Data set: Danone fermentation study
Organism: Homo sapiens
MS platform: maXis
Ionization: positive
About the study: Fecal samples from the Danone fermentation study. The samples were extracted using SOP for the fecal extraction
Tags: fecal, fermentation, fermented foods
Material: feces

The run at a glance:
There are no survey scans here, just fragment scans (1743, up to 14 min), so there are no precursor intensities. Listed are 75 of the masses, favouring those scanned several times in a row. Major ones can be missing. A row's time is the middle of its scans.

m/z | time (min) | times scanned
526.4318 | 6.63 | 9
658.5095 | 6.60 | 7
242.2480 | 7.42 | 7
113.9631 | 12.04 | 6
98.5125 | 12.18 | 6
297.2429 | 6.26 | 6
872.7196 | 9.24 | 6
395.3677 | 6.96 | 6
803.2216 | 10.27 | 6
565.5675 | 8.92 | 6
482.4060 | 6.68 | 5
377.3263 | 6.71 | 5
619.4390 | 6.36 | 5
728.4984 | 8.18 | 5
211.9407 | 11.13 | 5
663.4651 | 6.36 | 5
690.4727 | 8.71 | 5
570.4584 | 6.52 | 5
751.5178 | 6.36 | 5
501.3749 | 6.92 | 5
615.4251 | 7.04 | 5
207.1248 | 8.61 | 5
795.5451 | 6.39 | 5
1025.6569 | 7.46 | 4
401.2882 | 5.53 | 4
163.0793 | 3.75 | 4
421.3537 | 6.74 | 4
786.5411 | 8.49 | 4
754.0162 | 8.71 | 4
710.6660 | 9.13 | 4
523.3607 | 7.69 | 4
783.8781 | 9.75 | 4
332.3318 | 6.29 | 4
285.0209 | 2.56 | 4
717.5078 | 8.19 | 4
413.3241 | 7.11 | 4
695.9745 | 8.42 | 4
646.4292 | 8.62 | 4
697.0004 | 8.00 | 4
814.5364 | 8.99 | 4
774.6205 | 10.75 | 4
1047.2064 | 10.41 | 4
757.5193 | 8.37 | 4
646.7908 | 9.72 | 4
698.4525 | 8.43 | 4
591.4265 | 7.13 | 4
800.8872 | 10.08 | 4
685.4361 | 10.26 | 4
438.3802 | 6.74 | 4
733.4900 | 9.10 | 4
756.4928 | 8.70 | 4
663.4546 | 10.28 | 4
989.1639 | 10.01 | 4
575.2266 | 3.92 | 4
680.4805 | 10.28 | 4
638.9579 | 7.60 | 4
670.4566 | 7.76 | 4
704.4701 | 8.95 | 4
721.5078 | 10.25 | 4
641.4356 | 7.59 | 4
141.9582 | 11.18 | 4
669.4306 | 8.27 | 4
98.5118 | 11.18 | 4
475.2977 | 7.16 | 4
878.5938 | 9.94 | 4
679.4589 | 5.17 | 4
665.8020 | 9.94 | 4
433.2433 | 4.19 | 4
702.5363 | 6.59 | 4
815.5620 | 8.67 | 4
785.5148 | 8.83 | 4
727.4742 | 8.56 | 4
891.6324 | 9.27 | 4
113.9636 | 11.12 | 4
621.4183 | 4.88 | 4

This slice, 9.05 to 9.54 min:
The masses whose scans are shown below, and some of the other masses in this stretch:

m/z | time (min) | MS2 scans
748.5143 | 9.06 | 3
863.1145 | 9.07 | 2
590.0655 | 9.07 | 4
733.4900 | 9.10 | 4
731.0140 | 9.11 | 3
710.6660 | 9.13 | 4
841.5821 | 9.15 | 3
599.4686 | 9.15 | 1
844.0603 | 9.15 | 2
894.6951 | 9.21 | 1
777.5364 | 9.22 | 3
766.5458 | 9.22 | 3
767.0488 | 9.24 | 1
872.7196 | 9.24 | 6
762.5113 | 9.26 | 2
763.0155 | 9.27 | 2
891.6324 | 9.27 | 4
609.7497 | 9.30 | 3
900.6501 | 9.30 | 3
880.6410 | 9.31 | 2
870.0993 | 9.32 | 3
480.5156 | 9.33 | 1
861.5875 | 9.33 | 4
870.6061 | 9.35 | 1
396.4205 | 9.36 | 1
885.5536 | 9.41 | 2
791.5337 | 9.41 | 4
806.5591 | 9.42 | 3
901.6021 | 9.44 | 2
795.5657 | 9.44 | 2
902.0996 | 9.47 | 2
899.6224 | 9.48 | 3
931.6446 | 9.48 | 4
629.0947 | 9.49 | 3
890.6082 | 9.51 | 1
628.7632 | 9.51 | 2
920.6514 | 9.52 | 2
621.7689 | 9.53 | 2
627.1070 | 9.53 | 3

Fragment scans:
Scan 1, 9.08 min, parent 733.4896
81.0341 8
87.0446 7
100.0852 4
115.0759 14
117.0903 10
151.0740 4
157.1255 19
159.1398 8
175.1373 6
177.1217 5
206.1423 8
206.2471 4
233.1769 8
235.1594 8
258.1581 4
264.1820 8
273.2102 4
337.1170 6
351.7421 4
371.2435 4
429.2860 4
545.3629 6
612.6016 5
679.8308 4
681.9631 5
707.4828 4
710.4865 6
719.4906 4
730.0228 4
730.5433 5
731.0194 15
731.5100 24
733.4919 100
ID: Low-mass fragments fit 115.0759 C6H11O2+, 87.0446 C4H7O2+, 81.0341 C5H5O+.

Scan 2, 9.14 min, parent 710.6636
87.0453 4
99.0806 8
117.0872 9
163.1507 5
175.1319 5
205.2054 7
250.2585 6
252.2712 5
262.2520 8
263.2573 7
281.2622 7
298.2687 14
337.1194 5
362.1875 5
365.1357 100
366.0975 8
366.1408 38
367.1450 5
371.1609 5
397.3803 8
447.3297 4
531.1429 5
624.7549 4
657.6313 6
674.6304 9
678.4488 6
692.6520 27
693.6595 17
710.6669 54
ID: Ion formula C44H88NO5+; adduct and structure open. A better scan would help confirm this.

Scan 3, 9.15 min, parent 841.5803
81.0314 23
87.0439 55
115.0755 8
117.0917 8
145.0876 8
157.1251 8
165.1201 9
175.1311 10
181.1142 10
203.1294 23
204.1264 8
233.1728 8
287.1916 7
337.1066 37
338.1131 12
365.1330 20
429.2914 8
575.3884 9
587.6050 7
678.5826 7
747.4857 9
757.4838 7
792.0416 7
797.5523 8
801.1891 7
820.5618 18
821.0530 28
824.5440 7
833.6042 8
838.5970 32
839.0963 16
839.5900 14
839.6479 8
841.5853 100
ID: Low-mass fragments fit 117.0917 C6H13O2+, 115.0755 C6H11O2+, 87.0439 C4H7O2+.

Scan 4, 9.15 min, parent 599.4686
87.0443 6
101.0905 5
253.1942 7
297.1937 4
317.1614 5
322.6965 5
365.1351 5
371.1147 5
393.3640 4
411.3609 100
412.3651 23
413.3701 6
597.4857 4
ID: Ion formula probably C38H63O5+.
Peaks:
87.0443: C4H7O2+
253.1942: C19H25+
411.3609: C29H47O+

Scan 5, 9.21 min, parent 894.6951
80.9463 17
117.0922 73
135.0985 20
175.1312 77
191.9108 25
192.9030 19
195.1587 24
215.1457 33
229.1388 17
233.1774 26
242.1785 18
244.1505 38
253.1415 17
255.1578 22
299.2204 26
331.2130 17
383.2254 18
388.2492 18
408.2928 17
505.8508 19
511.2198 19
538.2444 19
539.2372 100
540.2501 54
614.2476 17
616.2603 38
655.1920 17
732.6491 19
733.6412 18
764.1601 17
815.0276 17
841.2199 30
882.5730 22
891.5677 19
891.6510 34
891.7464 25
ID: Ion formula probably C50H97NNaO10+. Another ion of the same compound would help confirm this.

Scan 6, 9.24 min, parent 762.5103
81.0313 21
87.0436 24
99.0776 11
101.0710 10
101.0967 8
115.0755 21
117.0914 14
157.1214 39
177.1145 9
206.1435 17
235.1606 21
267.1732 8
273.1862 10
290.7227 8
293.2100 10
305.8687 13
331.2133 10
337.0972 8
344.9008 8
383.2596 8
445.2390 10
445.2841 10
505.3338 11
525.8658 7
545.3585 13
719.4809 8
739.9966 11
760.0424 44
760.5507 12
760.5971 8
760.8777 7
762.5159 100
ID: Low-mass fragments fit 117.0914 C6H13O2+, 115.0755 C6H11O2+, 101.0967 C6H13O+, 101.0710 C4H9N2O+, 87.0436 C4H7O2+.

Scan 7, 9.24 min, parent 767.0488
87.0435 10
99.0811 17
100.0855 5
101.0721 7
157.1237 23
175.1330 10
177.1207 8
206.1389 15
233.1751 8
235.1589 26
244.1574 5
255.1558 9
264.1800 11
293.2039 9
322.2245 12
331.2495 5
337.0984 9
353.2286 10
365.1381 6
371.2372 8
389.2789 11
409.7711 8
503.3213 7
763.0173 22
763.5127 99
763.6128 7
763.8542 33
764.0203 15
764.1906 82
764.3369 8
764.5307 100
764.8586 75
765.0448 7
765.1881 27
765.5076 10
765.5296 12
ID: Low-mass fragments fit 99.0811 C6H11O+, 87.0435 C4H7O2+.

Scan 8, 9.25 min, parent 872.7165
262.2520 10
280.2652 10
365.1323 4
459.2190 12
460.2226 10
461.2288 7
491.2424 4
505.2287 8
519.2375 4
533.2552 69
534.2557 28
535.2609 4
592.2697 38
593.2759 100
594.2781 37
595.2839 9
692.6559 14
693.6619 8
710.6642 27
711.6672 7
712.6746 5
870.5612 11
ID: Ion formula C50H98NO10+; adduct and structure open.

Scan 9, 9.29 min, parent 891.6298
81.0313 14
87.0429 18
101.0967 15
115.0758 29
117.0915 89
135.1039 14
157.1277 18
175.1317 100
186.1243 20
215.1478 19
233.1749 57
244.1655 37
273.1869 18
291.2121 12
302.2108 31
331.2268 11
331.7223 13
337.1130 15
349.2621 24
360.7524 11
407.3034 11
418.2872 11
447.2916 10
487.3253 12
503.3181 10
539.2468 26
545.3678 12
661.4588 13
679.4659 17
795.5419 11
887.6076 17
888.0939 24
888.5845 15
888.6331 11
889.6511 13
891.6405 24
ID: Low-mass fragments fit 117.0915 C6H13O2+, 115.0758 C6H11O2+, 101.0967 C6H13O+.

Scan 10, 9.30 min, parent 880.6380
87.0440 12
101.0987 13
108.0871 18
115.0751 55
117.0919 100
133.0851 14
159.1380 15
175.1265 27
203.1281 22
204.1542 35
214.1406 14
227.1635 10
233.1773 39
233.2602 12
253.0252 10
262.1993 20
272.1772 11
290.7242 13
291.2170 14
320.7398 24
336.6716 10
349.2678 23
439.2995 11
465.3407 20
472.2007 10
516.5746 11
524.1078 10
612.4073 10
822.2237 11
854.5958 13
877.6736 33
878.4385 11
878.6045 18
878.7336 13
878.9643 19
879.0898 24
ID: Low-mass fragments fit 159.1380 C9H19O2+, 87.0440 C4H7O2+.

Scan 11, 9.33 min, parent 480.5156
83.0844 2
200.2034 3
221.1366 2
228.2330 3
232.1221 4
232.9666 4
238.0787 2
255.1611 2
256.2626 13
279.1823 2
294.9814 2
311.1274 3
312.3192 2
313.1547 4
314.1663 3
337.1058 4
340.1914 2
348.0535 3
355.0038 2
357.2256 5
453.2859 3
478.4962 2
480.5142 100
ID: Ion formula probably C32H66NO+. A better scan would help confirm this.

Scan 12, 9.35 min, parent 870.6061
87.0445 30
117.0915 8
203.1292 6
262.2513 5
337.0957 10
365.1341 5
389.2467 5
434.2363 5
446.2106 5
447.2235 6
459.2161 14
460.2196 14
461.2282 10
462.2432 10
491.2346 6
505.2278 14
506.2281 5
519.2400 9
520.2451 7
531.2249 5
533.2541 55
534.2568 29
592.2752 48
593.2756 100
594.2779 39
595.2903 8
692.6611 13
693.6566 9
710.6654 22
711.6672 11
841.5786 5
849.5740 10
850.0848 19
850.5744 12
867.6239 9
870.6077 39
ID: Low-mass fragments fit 117.0915 C6H13O2+, 87.0445 C4H7O2+.

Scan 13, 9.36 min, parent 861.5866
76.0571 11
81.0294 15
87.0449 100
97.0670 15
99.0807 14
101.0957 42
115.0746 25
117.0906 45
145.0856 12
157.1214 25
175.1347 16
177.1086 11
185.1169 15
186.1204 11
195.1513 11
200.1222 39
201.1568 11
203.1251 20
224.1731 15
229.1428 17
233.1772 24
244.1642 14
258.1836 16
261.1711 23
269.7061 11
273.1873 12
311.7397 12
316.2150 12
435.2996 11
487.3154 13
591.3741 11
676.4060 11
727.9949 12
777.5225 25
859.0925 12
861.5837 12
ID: Low-mass fragments fit 99.0807 C6H11O+, 87.0449 C4H7O2+.

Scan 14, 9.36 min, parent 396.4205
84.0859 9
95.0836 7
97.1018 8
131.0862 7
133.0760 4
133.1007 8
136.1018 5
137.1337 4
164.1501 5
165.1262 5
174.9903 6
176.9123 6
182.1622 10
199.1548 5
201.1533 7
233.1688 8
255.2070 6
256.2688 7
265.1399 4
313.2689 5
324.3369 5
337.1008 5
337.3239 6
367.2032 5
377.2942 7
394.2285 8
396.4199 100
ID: Ion formula probably C26H54NO+. A better scan would help confirm this.

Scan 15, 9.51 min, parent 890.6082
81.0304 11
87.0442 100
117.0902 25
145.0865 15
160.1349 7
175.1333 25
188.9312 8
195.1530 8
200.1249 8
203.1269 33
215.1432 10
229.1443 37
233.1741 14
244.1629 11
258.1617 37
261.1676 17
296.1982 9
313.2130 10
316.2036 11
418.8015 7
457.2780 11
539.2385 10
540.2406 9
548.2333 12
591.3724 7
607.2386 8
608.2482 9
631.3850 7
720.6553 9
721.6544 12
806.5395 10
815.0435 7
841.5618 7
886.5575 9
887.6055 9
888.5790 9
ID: Low-mass fragments fit 145.0865 C7H13O3+, 87.0442 C4H7O2+.

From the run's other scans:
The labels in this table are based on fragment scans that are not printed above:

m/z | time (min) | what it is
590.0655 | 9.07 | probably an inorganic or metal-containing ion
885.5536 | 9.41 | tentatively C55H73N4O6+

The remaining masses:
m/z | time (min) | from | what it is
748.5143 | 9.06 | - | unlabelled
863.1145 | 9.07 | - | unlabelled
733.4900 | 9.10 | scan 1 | unlabelled
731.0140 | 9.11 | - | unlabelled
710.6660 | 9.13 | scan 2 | probably C44H88NO5+
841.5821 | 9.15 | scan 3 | unlabelled
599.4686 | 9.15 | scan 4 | tentatively C38H63O5+
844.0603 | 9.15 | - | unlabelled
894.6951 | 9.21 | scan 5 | tentatively C50H97NNaO10+
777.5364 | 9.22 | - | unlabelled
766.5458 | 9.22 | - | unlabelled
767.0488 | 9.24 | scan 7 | unlabelled
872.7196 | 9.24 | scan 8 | probably C50H98NO10+
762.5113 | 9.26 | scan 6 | unlabelled
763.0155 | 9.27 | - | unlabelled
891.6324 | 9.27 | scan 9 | unlabelled
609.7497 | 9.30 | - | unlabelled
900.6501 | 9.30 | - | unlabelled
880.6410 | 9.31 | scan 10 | unlabelled
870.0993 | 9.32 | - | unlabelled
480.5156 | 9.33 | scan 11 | tentatively C32H66NO+
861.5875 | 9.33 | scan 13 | unlabelled
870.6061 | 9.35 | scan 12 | unlabelled
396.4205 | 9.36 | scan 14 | tentatively C26H54NO+
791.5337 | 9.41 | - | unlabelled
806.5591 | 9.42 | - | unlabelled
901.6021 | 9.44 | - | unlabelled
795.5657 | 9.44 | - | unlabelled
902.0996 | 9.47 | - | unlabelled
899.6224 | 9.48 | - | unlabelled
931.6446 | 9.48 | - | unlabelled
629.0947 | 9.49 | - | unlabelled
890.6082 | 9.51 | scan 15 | unlabelled
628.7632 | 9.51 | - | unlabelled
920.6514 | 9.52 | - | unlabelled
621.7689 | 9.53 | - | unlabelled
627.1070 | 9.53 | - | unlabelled